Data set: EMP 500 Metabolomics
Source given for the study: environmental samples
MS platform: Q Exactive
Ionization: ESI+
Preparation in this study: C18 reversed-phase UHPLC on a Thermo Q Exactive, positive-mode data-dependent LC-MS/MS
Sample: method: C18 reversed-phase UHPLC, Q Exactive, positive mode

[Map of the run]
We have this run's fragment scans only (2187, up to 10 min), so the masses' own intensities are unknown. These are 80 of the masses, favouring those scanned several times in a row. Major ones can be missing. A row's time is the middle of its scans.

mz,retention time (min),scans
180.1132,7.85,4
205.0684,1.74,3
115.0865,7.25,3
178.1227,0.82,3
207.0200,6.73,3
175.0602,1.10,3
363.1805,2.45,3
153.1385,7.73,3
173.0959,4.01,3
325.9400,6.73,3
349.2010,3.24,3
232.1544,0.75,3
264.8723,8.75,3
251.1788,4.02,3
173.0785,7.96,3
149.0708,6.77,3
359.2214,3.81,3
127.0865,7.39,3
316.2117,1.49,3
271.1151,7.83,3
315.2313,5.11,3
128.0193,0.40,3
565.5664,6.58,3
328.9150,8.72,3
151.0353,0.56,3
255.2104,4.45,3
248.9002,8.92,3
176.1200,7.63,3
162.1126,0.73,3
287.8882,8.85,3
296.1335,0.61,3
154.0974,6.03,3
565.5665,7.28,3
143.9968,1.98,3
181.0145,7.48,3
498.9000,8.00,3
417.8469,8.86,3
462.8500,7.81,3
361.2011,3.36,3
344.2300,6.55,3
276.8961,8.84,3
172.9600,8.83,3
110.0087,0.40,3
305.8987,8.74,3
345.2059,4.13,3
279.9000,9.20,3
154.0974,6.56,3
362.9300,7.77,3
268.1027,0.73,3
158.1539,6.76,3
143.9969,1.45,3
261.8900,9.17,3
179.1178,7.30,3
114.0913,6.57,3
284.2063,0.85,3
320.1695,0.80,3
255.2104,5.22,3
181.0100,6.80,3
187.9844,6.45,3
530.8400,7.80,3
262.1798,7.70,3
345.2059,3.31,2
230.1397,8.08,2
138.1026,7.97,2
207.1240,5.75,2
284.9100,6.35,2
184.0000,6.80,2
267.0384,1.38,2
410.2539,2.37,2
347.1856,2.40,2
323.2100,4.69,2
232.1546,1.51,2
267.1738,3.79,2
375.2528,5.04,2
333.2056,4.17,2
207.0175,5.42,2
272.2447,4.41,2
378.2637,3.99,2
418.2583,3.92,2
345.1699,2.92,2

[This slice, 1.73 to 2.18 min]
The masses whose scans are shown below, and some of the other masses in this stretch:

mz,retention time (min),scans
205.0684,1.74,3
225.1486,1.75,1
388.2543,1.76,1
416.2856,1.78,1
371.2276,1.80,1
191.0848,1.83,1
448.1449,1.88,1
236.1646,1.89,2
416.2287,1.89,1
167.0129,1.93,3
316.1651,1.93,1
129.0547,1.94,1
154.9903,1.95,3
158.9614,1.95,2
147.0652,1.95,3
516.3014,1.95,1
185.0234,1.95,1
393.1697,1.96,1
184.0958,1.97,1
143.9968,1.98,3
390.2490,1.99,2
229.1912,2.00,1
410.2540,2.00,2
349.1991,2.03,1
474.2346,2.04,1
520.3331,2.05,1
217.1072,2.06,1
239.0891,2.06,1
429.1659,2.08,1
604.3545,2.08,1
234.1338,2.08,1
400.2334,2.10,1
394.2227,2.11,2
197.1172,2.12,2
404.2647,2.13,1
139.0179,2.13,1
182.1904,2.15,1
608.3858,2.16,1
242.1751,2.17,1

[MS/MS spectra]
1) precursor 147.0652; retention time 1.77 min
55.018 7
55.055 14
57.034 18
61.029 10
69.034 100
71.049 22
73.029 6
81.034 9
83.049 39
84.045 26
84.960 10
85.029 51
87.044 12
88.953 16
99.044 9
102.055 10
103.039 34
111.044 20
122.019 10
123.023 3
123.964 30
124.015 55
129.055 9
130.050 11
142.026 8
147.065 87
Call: The ion is C6H11O4+. Estimated probability 1.00.
Annotated peaks: m/z 147.065 precursor; m/z 129.055 C6H9O3+; m/z 111.044 C6H7O2+; m/z 103.039 C4H7O3+; m/z 99.044 C5H7O2+; m/z 87.044 C4H7O2+; m/z 85.029 C4H5O2+; m/z 83.049 C5H7O+; m/z 81.034 C5H5O+; m/z 73.029 C3H5O2+; m/z 71.049 C4H7O+; m/z 69.034 C4H5O+; m/z 61.029 C2H5O2+; m/z 57.034 C3H5O+; m/z 55.055 C4H7+; m/z 55.018 C3H3O+

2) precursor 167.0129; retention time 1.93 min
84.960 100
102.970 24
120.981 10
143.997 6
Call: Reads as inorganic or metal-containing ion. Estimated probability 0.80.

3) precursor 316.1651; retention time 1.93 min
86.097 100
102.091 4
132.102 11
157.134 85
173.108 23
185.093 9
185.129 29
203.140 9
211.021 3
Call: C17H22N3O3+; most likely C17H21N3O3 as [M+H]+. No structure assigned. Estimated probability 0.93. Class: Carboxylic acids and derivatives. This scan alone may not settle the call.
Structure candidates for C17H21N3O3 [M+H]+, most likely first: CNC(Cc1c[nH]c2ccccc12)C(=O)N1CCCC1C(=O)O (in silico): 16%; something else: 84%
Annotated peaks: m/z 185.129 C9H17N2O2+; m/z 185.093 C8H13N2O3+; m/z 173.108 C11H13N2+; m/z 157.134 C8H17N2O+; m/z 132.102 C6H14NO2+; m/z 102.091 C5H12NO+; m/z 86.097 C5H12N+

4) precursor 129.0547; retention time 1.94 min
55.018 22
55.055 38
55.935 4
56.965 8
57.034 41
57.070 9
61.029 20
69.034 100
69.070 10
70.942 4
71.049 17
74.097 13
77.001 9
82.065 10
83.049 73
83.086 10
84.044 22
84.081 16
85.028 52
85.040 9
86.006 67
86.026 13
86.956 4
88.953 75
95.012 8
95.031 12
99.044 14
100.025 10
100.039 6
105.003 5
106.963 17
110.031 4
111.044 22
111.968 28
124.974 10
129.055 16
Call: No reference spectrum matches. No formula scored well. Precursor loses H2O to 111.044, CH2O2 to 83.049, C2H4O2 to 69.034, C2H2O3 to 55.055. Small ions: 100.039 C4H6NO2+, 99.044 C5H7O2+, 85.040 C3H5N2O+, 85.028 C4H5O2+, 84.044 C4H6NO+, 83.049 C5H7O+, 71.049 C4H7O+, 69.070 C5H9+, 69.034 C4H5O+, 61.029 C2H5O2+, 57.070 C4H9+, 57.034 C3H5O+, 55.055 C4H7+, 55.018 C3H3O+.

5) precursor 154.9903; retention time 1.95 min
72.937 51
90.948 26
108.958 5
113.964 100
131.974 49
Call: Reads as inorganic or metal-containing ion. Estimated probability 0.80.

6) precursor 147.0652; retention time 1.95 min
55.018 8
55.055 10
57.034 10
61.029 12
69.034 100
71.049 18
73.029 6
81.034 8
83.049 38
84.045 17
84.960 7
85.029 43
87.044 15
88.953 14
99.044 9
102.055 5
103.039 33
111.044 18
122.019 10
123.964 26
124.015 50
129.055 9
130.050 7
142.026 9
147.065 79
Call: The ion is C6H11O4+. Estimated probability 1.00.
Annotated peaks: m/z 147.065 precursor; m/z 129.055 C6H9O3+; m/z 111.044 C6H7O2+; m/z 103.039 C4H7O3+; m/z 99.044 C5H7O2+; m/z 87.044 C4H7O2+; m/z 85.029 C4H5O2+; m/z 83.049 C5H7O+; m/z 81.034 C5H5O+; m/z 73.029 C3H5O2+; m/z 71.049 C4H7O+; m/z 69.034 C4H5O+; m/z 61.029 C2H5O2+; m/z 57.034 C3H5O+; m/z 55.055 C4H7+; m/z 55.018 C3H3O+

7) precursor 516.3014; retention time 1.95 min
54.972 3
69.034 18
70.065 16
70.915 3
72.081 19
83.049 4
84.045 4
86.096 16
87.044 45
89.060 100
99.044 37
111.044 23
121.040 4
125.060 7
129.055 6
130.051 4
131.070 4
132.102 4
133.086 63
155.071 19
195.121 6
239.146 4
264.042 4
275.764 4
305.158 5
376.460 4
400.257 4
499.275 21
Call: Best ion formula, uncertain: C22H46NO12+. Estimated probability 0.69.
Structure candidates for C22H42O12 [M+NH4]+, most likely first: OCCOCCOCCOCCOC1COC2C(OCCOCCOCCOCCO)COC12: 28%; O=C(CCCCC(=O)OCCOCCOCCOCCO)OCCOCCOCCOCCO: 6%; OCCOCCOCCOCCOCCOC1COC2C(OCCOCCOCCO)COC12 (in silico): 3%; something else: 63%
Annotated peaks: m/z 499.275 C22H43O12+; m/z 155.071 C8H11O3+; m/z 133.086 C6H13O3+; m/z 131.070 C6H11O3+; m/z 129.055 C6H9O3+; m/z 125.060 C7H9O2+; m/z 111.044 C6H7O2+; m/z 99.044 C5H7O2+; m/z 89.060 C4H9O2+; m/z 87.044 C4H7O2+; m/z 83.049 C5H7O+; m/z 69.034 C4H5O+

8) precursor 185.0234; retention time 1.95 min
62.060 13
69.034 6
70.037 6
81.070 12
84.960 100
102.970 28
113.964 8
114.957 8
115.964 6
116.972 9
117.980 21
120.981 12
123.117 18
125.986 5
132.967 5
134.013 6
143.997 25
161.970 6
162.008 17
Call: Reads as inorganic or metal-containing ion. Estimated probability 0.80.

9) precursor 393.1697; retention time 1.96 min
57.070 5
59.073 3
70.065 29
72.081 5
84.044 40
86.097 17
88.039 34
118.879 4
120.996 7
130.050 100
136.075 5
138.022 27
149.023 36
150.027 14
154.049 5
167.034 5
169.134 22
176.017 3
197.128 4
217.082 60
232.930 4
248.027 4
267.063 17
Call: C16H29N2O7S+; most likely C16H28N2O7S as [M+H]+. No structure assigned. Estimated probability 0.95. Class: Carboxylic acids and derivatives.
Annotated peaks: m/z 267.063 C8H15N2O6S+; m/z 217.082 C8H13N2O5+; m/z 169.134 C9H17N2O+; m/z 167.034 C8H7O4+; m/z 154.049 C7H8NO3+; m/z 149.023 C8H5O3+; m/z 138.022 C3H8NO3S+; m/z 136.075 C8H10NO+; m/z 130.050 C5H8NO3+; m/z 120.996 C3H5O3S+; m/z 88.039 C3H6NO2+; m/z 86.097 C5H12N+; m/z 84.044 C4H6NO+; m/z 72.081 C4H10N+; m/z 70.065 C4H8N+; m/z 57.070 C4H9+

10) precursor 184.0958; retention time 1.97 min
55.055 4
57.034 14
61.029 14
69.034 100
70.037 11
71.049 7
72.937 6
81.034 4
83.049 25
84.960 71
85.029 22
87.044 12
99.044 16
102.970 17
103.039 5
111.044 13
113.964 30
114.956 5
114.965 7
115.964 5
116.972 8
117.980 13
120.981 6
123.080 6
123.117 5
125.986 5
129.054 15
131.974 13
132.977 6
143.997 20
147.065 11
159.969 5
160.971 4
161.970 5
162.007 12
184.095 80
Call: Best ion formula, uncertain: C9H14NO3+. This scan alone may not settle the call. Estimated probability 0.58.
Annotated peaks: m/z 184.095 precursor; m/z 129.054 C6H9O3+; m/z 123.080 C8H11O+; m/z 111.044 C6H7O2+; m/z 103.039 C4H7O3+; m/z 99.044 C5H7O2+; m/z 87.044 C4H7O2+; m/z 85.029 C4H5O2+; m/z 83.049 C5H7O+; m/z 81.034 C5H5O+; m/z 71.049 C4H7O+; m/z 69.034 C4H5O+; m/z 61.029 C2H5O2+; m/z 57.034 C3H5O+; m/z 55.055 C4H7+

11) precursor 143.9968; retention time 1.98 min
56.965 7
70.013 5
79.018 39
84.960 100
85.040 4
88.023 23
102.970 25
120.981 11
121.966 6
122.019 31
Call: Reads as inorganic or metal-containing ion. This scan alone may not settle the call. Estimated probability 0.78.

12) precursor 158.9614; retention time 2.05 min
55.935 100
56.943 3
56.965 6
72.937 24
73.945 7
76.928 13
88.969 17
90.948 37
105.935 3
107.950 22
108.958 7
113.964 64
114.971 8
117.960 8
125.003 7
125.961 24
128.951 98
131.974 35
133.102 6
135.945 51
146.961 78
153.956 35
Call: Reads as salt cluster ion. Estimated probability 0.80.

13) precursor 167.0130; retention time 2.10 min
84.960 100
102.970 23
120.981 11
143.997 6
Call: Reads as inorganic or metal-containing ion. Estimated probability 0.80.

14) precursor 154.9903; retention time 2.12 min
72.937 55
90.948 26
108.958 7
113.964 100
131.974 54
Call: Reads as inorganic or metal-containing ion. Estimated probability 0.80.

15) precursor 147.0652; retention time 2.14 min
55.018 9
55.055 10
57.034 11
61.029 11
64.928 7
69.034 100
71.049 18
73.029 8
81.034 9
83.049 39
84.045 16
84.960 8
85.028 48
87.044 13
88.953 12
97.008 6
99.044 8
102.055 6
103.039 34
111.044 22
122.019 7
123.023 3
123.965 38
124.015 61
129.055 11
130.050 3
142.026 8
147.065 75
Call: The ion is C6H11O4+. May be an in-source fragment. Estimated probability 1.00.
Annotated peaks: m/z 147.065 precursor; m/z 129.055 C6H9O3+; m/z 111.044 C6H7O2+; m/z 103.039 C4H7O3+; m/z 99.044 C5H7O2+; m/z 87.044 C4H7O2+; m/z 85.028 C4H5O2+; m/z 83.049 C5H7O+; m/z 81.034 C5H5O+; m/z 73.029 C3H5O2+; m/z 71.049 C4H7O+; m/z 69.034 C4H5O+; m/z 61.029 C2H5O2+; m/z 57.034 C3H5O+; m/z 55.055 C4H7+; m/z 55.018 C3H3O+

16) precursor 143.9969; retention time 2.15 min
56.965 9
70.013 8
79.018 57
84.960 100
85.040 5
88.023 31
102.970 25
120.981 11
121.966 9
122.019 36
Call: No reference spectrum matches. No formula scored well. Small ions: 79.018 C5H3O+.

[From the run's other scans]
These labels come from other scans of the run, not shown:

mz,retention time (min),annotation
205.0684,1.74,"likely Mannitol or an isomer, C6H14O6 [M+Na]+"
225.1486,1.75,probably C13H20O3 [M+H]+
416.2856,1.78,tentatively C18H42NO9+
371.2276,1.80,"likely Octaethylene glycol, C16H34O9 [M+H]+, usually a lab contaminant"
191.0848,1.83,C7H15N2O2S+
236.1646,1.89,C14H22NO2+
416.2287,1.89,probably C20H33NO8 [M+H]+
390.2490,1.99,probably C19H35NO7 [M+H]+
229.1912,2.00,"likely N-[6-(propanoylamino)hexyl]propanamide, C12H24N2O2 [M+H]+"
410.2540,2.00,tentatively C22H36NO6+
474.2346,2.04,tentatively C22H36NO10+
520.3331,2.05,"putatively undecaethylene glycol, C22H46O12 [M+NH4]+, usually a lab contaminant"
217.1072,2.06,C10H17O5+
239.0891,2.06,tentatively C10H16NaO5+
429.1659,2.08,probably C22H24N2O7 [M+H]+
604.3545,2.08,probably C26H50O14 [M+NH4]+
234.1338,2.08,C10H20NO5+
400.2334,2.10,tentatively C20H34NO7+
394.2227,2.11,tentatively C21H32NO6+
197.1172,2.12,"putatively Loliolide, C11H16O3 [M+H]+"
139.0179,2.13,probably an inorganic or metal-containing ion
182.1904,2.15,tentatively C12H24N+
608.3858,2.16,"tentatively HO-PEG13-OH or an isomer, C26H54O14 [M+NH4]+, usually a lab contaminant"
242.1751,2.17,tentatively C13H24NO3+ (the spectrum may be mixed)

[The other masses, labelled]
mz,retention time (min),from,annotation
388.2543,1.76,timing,"probably [M+NH4]+ of the molecule that gives 371.2276 (likely Octaethylene glycol), usually a lab contaminant"
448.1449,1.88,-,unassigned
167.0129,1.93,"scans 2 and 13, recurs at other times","probably an inorganic or metal-containing ion (perhaps background, or a peak's tail)"
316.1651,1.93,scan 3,probably C17H21N3O3 [M+H]+
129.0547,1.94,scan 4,unassigned
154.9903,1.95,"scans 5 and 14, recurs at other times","probably an inorganic or metal-containing ion (perhaps background, or a peak's tail)"
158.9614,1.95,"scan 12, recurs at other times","probably a salt cluster ion (perhaps background, or a peak's tail)"
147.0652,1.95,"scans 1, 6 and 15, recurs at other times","C6H11O4+ (perhaps background, or a peak's tail)"
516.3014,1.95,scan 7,tentatively C22H46NO12+
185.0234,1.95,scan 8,probably an inorganic or metal-containing ion
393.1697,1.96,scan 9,probably C16H28N2O7S [M+H]+
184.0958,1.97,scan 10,tentatively C9H14NO3+
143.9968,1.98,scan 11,probably an inorganic or metal-containing ion
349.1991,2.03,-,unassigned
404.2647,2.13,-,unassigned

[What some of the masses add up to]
- At 1.80 min, 2 masses probably come from one molecule, likely Octaethylene glycol (C16H34O9), usually a lab contaminant: 371.2276 [M+H]+ and 388.2543 [M+NH4]+.